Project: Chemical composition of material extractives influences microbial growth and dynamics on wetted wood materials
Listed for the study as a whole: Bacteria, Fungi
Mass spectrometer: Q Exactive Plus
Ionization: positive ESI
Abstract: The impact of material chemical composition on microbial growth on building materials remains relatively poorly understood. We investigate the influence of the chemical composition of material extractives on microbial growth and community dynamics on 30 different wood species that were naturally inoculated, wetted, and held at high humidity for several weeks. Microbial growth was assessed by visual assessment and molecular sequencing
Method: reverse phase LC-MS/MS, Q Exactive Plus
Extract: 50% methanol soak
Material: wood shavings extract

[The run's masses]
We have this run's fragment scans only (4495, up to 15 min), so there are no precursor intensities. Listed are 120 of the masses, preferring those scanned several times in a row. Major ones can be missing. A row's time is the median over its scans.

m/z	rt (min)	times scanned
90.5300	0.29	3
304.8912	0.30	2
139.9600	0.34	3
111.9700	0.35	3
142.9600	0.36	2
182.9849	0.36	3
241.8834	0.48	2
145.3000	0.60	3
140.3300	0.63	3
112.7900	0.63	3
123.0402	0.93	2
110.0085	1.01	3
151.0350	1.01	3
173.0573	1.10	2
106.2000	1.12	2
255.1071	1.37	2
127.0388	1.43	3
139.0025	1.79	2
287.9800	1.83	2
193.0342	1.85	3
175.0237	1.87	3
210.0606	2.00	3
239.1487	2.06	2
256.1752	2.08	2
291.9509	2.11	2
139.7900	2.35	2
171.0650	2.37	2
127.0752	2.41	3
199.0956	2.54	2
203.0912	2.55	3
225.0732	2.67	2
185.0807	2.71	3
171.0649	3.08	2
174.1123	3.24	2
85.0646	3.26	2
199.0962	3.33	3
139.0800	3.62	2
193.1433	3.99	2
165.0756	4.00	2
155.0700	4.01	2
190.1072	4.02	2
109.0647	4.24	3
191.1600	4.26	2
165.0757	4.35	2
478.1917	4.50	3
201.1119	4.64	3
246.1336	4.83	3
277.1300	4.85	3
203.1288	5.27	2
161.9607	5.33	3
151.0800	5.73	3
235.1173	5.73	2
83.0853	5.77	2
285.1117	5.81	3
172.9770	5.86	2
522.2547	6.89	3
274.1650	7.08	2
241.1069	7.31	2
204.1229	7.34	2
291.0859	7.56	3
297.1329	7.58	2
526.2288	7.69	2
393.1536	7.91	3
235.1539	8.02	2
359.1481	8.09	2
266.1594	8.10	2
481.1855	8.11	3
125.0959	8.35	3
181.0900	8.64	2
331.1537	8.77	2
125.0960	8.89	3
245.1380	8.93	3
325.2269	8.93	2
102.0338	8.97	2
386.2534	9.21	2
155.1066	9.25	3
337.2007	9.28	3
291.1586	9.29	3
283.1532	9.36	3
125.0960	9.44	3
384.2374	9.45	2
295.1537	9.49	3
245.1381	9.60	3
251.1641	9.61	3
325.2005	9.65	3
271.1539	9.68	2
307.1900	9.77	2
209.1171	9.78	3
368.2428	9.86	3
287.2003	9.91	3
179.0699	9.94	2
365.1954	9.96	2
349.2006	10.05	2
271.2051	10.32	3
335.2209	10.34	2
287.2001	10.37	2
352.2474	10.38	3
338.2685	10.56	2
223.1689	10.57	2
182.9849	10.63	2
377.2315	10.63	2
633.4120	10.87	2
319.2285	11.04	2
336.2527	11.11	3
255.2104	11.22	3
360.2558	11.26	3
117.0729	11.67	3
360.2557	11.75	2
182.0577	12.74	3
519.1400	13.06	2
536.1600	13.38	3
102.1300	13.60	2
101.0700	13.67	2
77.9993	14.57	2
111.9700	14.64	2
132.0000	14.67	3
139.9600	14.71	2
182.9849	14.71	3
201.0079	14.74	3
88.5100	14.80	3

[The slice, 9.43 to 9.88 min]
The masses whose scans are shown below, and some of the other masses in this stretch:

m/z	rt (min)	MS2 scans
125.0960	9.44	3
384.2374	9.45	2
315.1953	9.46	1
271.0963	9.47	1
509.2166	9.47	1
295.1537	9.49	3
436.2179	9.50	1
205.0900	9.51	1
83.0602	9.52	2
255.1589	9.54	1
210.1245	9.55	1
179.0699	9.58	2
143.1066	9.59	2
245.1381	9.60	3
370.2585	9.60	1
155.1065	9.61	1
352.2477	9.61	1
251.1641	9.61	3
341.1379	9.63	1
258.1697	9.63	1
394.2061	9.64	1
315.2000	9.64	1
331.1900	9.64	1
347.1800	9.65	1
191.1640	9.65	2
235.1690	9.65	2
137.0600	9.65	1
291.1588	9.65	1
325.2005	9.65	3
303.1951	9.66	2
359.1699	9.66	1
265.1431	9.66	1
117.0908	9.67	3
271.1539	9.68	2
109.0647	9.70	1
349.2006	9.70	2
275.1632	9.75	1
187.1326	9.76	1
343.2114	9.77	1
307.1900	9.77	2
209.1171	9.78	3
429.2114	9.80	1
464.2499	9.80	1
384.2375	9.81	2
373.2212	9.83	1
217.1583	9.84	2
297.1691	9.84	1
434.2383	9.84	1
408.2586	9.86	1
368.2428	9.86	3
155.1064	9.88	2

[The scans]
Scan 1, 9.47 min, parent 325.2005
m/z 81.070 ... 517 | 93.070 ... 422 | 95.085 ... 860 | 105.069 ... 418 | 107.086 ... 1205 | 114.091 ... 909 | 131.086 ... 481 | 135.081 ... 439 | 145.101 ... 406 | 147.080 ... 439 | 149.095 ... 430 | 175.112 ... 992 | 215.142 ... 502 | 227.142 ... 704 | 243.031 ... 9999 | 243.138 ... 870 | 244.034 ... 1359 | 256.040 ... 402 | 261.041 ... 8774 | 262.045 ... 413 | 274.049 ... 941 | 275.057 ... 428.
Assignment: Ion formula probably C18H29O5+. Some main peaks are unassigned, so the spectrum may be mixed.

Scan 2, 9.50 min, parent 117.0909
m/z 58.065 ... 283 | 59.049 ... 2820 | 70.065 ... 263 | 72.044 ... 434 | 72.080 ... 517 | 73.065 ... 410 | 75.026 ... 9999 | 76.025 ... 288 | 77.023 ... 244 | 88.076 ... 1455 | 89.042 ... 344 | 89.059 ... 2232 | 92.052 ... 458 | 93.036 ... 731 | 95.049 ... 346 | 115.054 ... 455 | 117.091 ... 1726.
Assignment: Ion formula probably C6H13O2+. Some main peaks are unassigned, so the spectrum may be mixed.

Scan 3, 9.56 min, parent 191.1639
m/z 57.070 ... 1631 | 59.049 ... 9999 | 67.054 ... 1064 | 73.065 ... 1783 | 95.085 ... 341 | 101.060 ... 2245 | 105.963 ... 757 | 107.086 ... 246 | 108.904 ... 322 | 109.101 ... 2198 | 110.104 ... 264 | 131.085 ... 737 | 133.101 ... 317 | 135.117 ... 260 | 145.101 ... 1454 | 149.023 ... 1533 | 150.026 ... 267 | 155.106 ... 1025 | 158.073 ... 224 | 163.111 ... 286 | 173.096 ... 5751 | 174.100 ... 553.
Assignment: Likely formula C10H22O3 ([M+H]+, ion C10H23O3+). This scan alone may not settle the call.
Candidates for C10H22O3 [M+H]+, with the chance of each:
0.07 3-(3-butoxypropoxy)propan-1-ol, CCCCOCCCOCCCO (in silico)
0.04 CC(C)OCCCCOCCCO (in silico)
0.89 other
Peak assignments:
109.101 = C8H13+
101.060 = C5H9O2+
73.065 = C4H9O+
67.054 = C5H7+
59.049 = C3H7O+
57.070 = C4H9+

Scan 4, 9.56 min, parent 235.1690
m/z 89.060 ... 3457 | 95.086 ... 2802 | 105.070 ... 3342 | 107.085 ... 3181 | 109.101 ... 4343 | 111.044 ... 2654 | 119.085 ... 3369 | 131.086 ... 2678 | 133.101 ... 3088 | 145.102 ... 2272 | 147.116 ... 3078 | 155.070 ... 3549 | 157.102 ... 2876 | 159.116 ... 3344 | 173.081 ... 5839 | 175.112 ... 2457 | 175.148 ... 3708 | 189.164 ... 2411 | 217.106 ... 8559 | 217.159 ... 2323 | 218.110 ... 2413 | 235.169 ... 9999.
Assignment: Likely formula C15H22O2 ([M+H]+, ion C15H23O2+).
Peak assignments:
235.169 = C15H23O2+ precursor
217.159 = C15H21O+ (H2O lost)
189.164 = C14H21+ (CH2O2 lost)
175.148 = C13H19+ (C2H4O2 lost)
175.112 = C12H15O+ (C3H8O lost)
159.116 = C12H15+ (C3H8O2 lost)
157.102 = C12H13+
147.116 = C11H15+ (C4H8O2 lost)
145.102 = C11H13+ (C4H10O2 lost)
133.101 = C10H13+
131.086 = C10H11+
119.085 = C9H11+
111.044 = C6H7O2+
109.101 = C8H13+
107.085 = C8H11+
105.070 = C8H9+
95.086 = C7H11+

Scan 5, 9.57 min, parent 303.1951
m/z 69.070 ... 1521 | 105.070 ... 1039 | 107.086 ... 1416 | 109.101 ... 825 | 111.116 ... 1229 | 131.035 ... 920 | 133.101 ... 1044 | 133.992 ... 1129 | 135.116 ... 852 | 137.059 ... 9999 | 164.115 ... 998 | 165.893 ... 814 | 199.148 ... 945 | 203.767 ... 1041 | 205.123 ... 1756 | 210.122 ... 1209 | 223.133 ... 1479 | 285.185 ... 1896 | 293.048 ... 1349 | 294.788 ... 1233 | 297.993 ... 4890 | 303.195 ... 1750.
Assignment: Composition C19H27O3+; not identified further.
Candidates for C19H26O3 [M+H]+, with the chance of each:
0.15 CC12C=C(O)C(=O)C=C1CCC1C2CCC2(C)C(O)CCC12
0.05 CC12CC(=O)C(=O)C=C1CCC1C2CCC2(C)C(O)CCC12
0.05 COc1cc(O)cc2c1C1CCC3(C)CC(O)CC3C1CC2
0.75 other
Peak assignments:
303.195 = C19H27O3+ precursor
285.185 = C19H25O2+ (H2O lost)
223.133 = C13H19O3+ (C6H8 lost)
205.123 = C13H17O2+ (C6H10O lost)
199.148 = C15H19+
137.059 = C8H9O2+
135.116 = C10H15+
133.101 = C10H13+
111.116 = C8H15+
109.101 = C8H13+
107.086 = C8H11+
105.070 = C8H9+
69.070 = C5H9+

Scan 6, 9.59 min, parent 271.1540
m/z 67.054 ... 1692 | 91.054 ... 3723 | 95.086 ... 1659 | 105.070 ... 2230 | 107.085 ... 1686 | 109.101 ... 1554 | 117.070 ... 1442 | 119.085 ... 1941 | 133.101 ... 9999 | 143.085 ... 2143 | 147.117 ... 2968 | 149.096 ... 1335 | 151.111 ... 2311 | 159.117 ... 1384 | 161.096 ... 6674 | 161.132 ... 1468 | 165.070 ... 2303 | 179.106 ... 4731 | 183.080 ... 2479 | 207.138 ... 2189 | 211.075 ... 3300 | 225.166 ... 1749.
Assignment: Composition C14H23O5+; not identified further.
Peak assignments:
207.138 = C13H19O2+ (CH2O2 + H2O lost)
183.080 = C13H11O+
179.106 = C11H15O2+ (C3H8O3 lost)
161.132 = C12H17+
161.096 = C11H13O+
159.117 = C12H15+
151.111 = C10H15O+
149.096 = C10H13O+
147.117 = C11H15+
143.085 = C11H11+
133.101 = C10H13+
119.085 = C9H11+
117.070 = C9H9+
109.101 = C8H13+
107.085 = C8H11+
105.070 = C8H9+
95.086 = C7H11+
91.054 = C7H7+
67.054 = C5H7+

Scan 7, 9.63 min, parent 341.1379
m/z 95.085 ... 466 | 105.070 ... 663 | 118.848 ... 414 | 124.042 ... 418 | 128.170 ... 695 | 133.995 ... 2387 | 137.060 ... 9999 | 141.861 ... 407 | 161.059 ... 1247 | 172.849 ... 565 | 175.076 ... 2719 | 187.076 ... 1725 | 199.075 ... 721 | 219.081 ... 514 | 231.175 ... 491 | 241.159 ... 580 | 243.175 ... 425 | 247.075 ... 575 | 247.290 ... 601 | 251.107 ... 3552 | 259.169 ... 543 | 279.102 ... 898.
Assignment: [M+H-H2O]+ of C20H22O6; a weak lead is pinoresinol, COc1cc(C2OCC3C(c4ccc(O)c(OC)c4)OCC23)ccc1O or something close to it.
Candidates for C20H22O6 [M+H-H2O]+, with the chance of each:
0.17 pinoresinol, COc1cc(C2OCC3C(c4ccc(O)c(OC)c4)OCC23)ccc1O
0.09 Dehydrodiconiferyl alcohol, COc1cc(C2Oc3c(OC)cc(C=CCO)cc3C2CO)ccc1O
0.74 other
Peak assignments:
279.102 = C18H15O3+ (C2H6O2 lost)
251.107 = C17H15O2+ (C3H6O3 lost)
247.075 = C17H11O2+
241.159 = C17H21O+ (C3O4 lost)
219.081 = C16H11O+
199.075 = C13H11O2+
187.076 = C12H11O2+
175.076 = C11H11O2+
161.059 = C10H9O2+
137.060 = C8H9O2+
105.070 = C8H9+
95.085 = C7H11+

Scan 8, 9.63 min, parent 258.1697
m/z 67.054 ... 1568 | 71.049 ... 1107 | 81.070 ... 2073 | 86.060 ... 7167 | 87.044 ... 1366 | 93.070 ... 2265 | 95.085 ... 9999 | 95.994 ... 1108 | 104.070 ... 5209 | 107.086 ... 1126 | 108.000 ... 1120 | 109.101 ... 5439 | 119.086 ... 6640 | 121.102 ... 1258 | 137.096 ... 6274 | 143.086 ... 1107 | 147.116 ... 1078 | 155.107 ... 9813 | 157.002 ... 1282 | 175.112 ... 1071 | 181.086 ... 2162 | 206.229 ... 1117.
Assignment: Likely formula C13H23NO4 ([M+H]+, ion C13H24NO4+).
Peak assignments:
181.086 = C10H13O3+
175.112 = C12H15O+
155.107 = C9H15O2+
147.116 = C11H15+
143.086 = C11H11+
137.096 = C9H13O+
121.102 = C9H13+
119.086 = C9H11+
109.101 = C8H13+
107.086 = C8H11+
104.070 = C4H10NO2+
95.085 = C7H11+
93.070 = C7H9+
87.044 = C4H7O2+
86.060 = C4H8NO+
81.070 = C6H9+
71.049 = C4H7O+
67.054 = C5H7+

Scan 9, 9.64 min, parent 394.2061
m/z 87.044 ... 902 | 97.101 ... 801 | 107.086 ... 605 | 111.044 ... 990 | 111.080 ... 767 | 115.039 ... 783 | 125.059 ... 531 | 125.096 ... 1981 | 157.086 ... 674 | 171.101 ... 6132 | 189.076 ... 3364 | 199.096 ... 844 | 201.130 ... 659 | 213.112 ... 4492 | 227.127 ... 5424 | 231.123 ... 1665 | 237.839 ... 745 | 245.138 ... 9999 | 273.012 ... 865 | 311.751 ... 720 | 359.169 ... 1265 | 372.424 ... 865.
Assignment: Mass differences fit H2O + NH3 to 359.169. Candidate ion formulas, none certain: C17H32NO9+, score 0.74. Top candidate: [M+NH4]+ of C17H28O9. If C17H32NO9+: fragment formulas: 359.169 C17H27O8+, 245.138 C12H21O5+, 231.123 C11H19O5+, 227.127 C12H19O4+, 213.112 C11H17O4+, 199.096 C10H15O4+, 189.076 C8H13O5+, 171.101 C9H15O3+, 157.086 C8H13O3+, 125.096 C8H13O+, 125.059 C7H9O2+, 115.039 C5H7O3+, 111.080 C7H11O+, 111.044 C6H7O2+, 107.086 C8H11+, 97.101 C7H13+, 87.044 C4H7O2+. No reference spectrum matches.

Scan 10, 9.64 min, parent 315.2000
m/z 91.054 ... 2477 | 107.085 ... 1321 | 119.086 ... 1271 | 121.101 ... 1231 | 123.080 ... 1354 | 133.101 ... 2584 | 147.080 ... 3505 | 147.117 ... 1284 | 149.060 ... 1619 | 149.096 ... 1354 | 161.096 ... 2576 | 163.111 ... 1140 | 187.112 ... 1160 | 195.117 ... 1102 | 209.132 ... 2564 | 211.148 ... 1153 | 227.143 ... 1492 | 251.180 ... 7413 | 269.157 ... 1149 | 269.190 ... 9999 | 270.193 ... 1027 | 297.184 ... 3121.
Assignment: Mass differences fit C2H6O to 269.157. Small ions: 123.080 C8H11O+, 121.101 C9H13+, 107.085 C8H11+, 91.054 C7H7+. Formula: undetermined. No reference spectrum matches.

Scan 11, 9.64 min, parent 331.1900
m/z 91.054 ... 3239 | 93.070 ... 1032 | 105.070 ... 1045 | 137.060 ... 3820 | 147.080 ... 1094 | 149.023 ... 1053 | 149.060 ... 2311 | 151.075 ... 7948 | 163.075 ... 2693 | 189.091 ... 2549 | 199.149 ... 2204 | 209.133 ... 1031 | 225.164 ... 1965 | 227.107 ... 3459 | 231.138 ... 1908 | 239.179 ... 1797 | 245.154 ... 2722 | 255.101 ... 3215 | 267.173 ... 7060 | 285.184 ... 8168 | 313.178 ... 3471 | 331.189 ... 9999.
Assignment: Composition C20H27O4+; not identified further.
Peak assignments:
331.189 = C20H27O4+ precursor
285.184 = C19H25O2+ (CH2O2 lost)
267.173 = C19H23O+ (CH2O2 + H2O lost)
245.154 = C16H21O2+ (C4H6O2 lost)
239.179 = C18H23+ (C2H4O4 lost)
231.138 = C15H19O2+
227.107 = C15H15O2+
225.164 = C17H21+
209.133 = C16H17+
199.149 = C15H19+
189.091 = C12H13O2+
163.075 = C10H11O2+
151.075 = C9H11O2+
149.060 = C9H9O2+
149.023 = C8H5O3+
147.080 = C10H11O+
137.060 = C8H9O2+
105.070 = C8H9+
93.070 = C7H9+
91.054 = C7H7+

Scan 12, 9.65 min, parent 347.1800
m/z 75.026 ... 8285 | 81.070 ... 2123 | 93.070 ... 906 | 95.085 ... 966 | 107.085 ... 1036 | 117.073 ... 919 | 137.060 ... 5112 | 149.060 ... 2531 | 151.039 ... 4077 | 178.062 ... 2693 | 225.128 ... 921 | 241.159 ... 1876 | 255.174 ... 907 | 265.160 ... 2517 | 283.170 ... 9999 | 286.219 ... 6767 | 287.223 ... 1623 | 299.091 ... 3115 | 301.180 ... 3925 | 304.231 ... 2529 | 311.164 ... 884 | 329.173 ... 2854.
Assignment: Small ions: 107.085 C8H11+, 95.085 C7H11+, 93.070 C7H9+, 81.070 C6H9+. Formula: undetermined. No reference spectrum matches.

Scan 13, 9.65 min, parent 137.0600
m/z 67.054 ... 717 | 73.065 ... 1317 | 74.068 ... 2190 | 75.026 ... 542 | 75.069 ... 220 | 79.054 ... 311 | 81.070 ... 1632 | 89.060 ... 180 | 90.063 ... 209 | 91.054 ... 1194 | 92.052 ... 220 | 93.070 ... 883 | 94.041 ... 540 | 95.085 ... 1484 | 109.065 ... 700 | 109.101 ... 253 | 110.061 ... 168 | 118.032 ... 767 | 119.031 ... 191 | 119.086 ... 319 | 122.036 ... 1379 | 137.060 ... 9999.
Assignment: Composition C8H9O2+; not identified further.
Peak assignments:
137.060 = C8H9O2+ precursor
122.036 = C7H6O2+•
109.065 = C7H9O+ (CO lost)
94.041 = C6H6O+•
93.070 = C7H9+ (CO2 lost)
91.054 = C7H7+ (CH2O2 lost)
81.070 = C6H9+ (C2O2 lost)
79.054 = C6H7+ (C2H2O2 lost)
67.054 = C5H7+ (C3H2O2 lost)

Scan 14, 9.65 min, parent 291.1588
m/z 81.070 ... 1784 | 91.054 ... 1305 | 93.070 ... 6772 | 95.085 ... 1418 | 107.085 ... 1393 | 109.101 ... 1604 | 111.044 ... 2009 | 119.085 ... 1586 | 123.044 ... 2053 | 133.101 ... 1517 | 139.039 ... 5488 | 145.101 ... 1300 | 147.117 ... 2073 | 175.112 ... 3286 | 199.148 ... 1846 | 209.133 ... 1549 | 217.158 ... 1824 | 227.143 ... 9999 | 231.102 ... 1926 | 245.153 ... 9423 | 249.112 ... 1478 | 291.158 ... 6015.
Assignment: Likely formula C17H22O4 ([M+H]+, ion C17H23O4+).
Peak assignments:
291.158 = C17H23O4+ precursor
249.112 = C14H17O4+ (C3H6 lost)
245.153 = C16H21O2+ (CH2O2 lost)
231.102 = C14H15O3+ (C3H8O lost)
227.143 = C16H19O+ (CH2O2 + H2O lost)
217.158 = C15H21O+ (C2H2O3 lost)
209.133 = C16H17+
199.148 = C15H19+ (C2H4O4 lost)
175.112 = C12H15O+
147.117 = C11H15+
145.101 = C11H13+
139.039 = C7H7O3+
133.101 = C10H13+
123.044 = C7H7O2+
119.085 = C9H11+
111.044 = C6H7O2+
109.101 = C8H13+
107.085 = C8H11+
95.085 = C7H11+
93.070 = C7H9+
91.054 = C7H7+
81.070 = C6H9+

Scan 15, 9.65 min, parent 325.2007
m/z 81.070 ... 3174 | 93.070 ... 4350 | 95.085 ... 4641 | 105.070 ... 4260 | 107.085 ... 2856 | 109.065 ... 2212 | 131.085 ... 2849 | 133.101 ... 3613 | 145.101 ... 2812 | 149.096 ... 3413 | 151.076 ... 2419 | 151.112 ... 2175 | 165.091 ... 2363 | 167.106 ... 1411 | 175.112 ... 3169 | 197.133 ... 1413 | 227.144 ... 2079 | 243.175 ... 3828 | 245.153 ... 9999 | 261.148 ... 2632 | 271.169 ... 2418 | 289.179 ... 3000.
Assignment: Ion formula probably C18H29O5+.
Peak assignments:
289.179 = C18H25O3+ (2 H2O lost)
271.169 = C18H23O2+ (3 H2O lost)
261.148 = C16H21O3+
245.153 = C16H21O2+
243.175 = C17H23O+
197.133 = C15H17+
175.112 = C12H15O+
167.106 = C10H15O2+
165.091 = C10H13O2+
151.112 = C10H15O+
151.076 = C9H11O2+
149.096 = C10H13O+
145.101 = C11H13+
133.101 = C10H13+
131.085 = C10H11+
109.065 = C7H9O+
107.085 = C8H11+
105.070 = C8H9+
95.085 = C7H11+
93.070 = C7H9+
81.070 = C6H9+

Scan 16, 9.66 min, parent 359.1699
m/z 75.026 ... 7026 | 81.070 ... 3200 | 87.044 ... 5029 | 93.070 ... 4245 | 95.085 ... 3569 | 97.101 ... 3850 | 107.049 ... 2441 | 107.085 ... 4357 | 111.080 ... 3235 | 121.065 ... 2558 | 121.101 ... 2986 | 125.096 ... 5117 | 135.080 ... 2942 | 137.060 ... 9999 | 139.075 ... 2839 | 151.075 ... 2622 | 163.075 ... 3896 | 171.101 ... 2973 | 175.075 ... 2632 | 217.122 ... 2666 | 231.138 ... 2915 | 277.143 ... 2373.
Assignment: Small ions: 171.101 C9H15O3+, 151.075 C9H11O2+, 139.075 C8H11O2+, 135.080 C9H11O+, 125.096 C8H13O+, 121.101 C9H13+, 121.065 C8H9O+, 111.080 C7H11O+, 107.085 C8H11+, 107.049 C7H7O+, 97.101 C7H13+, 95.085 C7H11+, 93.070 C7H9+, 87.044 C4H7O2+, 81.070 C6H9+. Formula: undetermined. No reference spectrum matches.

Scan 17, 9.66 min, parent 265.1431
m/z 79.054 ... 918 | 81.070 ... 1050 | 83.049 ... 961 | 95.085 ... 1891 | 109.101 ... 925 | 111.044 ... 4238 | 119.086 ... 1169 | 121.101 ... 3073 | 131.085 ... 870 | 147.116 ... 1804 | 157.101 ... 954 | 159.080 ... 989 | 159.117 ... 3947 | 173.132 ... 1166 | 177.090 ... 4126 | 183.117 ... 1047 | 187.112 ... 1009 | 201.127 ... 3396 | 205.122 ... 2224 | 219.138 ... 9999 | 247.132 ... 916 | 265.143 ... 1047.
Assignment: Composition C15H21O4+; not identified further.
Peak assignments:
265.143 = C15H21O4+ precursor
247.132 = C15H19O3+ (H2O lost)
219.138 = C14H19O2+ (CH2O2 lost)
205.122 = C13H17O2+ (C2H4O2 lost)
201.127 = C14H17O+ (CH2O2 + H2O lost)
187.112 = C13H15O+ (C2H6O3 lost)
183.117 = C14H15+
177.090 = C11H13O2+ (C4H8O2 lost)
173.132 = C13H17+ (C2H4O4 lost)
159.117 = C12H15+
159.080 = C11H11O+
157.101 = C12H13+
147.116 = C11H15+
131.085 = C10H11+
121.101 = C9H13+
119.086 = C9H11+
111.044 = C6H7O2+
109.101 = C8H13+
95.085 = C7H11+
83.049 = C5H7O+
81.070 = C6H9+
79.054 = C6H7+

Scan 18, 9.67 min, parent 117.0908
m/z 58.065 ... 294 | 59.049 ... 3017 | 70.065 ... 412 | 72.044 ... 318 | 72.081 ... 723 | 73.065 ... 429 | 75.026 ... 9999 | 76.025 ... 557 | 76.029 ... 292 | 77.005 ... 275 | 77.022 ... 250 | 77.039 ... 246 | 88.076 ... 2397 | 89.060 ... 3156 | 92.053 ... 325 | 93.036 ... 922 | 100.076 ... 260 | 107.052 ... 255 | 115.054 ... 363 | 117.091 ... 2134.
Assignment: Ion formula probably C6H13O2+. Some main peaks are unassigned, so the spectrum may be mixed.

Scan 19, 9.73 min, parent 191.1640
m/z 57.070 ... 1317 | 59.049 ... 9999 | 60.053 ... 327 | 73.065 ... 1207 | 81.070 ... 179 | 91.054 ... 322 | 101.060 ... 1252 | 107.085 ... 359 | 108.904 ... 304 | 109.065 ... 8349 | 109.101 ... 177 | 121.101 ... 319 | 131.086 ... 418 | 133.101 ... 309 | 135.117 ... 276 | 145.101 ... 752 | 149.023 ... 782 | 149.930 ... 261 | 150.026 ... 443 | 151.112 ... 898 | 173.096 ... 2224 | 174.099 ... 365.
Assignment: Likely formula C10H22O3 ([M+H]+, ion C10H23O3+).
Candidates for C10H22O3 [M+H]+, with the chance of each:
0.08 3-(3-butoxypropoxy)propan-1-ol, CCCCOCCCOCCCO (in silico)
0.05 CC(C)OCCCCOCCCO (in silico)
0.87 other
Peak assignments:
101.060 = C5H9O2+
73.065 = C4H9O+
59.049 = C3H7O+
57.070 = C4H9+

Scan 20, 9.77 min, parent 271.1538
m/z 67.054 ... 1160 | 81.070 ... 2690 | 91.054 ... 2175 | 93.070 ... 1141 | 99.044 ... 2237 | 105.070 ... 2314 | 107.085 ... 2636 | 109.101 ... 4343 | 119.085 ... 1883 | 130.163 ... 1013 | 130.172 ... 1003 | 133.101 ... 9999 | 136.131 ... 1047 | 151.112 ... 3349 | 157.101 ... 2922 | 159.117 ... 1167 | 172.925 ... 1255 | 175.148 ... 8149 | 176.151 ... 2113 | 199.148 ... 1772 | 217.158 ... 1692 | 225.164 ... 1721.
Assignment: Likely formula C14H22O5 ([M+H]+, ion C14H23O5+).
Peak assignments:
175.148 = C13H19+ (CH4O5 lost)
159.117 = C12H15+
157.101 = C12H13+
151.112 = C10H15O+
133.101 = C10H13+
119.085 = C9H11+
109.101 = C8H13+
107.085 = C8H11+
105.070 = C8H9+
99.044 = C5H7O2+
93.070 = C7H9+
91.054 = C7H7+
81.070 = C6H9+
67.054 = C5H7+

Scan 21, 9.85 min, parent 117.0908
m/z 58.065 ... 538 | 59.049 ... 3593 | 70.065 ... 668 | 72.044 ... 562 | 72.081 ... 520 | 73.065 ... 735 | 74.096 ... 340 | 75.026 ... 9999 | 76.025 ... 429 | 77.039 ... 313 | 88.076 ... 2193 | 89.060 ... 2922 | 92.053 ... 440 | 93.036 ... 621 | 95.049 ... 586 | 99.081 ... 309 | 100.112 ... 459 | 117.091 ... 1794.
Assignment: Ion formula probably C6H13O2+.

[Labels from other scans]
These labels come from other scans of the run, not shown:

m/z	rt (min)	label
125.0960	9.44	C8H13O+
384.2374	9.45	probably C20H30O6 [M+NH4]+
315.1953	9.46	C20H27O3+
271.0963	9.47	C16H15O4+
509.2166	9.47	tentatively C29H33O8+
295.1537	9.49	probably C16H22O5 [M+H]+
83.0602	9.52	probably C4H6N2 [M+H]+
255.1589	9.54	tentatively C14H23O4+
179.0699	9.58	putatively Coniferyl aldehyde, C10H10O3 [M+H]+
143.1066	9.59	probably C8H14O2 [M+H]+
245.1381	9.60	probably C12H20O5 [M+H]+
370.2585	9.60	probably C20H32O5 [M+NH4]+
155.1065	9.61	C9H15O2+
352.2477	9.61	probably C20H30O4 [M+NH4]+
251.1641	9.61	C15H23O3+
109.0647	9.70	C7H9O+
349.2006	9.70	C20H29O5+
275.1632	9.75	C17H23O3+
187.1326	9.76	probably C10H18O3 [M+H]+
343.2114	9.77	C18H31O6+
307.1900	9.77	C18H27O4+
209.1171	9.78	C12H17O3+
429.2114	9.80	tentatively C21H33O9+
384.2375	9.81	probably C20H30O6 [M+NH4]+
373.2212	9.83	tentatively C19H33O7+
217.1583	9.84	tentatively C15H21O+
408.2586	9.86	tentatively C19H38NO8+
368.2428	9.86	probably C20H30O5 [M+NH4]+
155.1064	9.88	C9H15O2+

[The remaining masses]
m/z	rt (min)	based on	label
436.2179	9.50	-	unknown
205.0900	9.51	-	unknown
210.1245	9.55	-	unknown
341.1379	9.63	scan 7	tentatively pinoresinol or an isomer, C20H22O6 [M+H-H2O]+
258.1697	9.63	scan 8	probably C13H23NO4 [M+H]+
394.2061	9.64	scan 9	unknown
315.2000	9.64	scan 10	unknown
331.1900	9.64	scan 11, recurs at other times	C20H27O4+ (perhaps background, or a peak's tail)
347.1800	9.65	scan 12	unknown
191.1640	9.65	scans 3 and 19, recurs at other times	probably C10H22O3 [M+H]+ (perhaps background, or a peak's tail)
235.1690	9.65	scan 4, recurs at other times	probably C15H22O2 [M+H]+ (perhaps background, or a peak's tail)
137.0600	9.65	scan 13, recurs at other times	C8H9O2+ (perhaps background, or a peak's tail)
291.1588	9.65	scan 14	probably C17H22O4 [M+H]+
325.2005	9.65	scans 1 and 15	tentatively C18H29O5+ (the spectrum may be mixed)
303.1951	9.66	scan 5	C19H27O3+
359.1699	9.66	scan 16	unknown
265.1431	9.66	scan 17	C15H21O4+
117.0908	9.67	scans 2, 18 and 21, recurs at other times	tentatively C6H13O2+ (the spectrum may be mixed) (perhaps background, or a peak's tail)
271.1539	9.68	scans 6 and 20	probably C14H22O5 [M+H]+
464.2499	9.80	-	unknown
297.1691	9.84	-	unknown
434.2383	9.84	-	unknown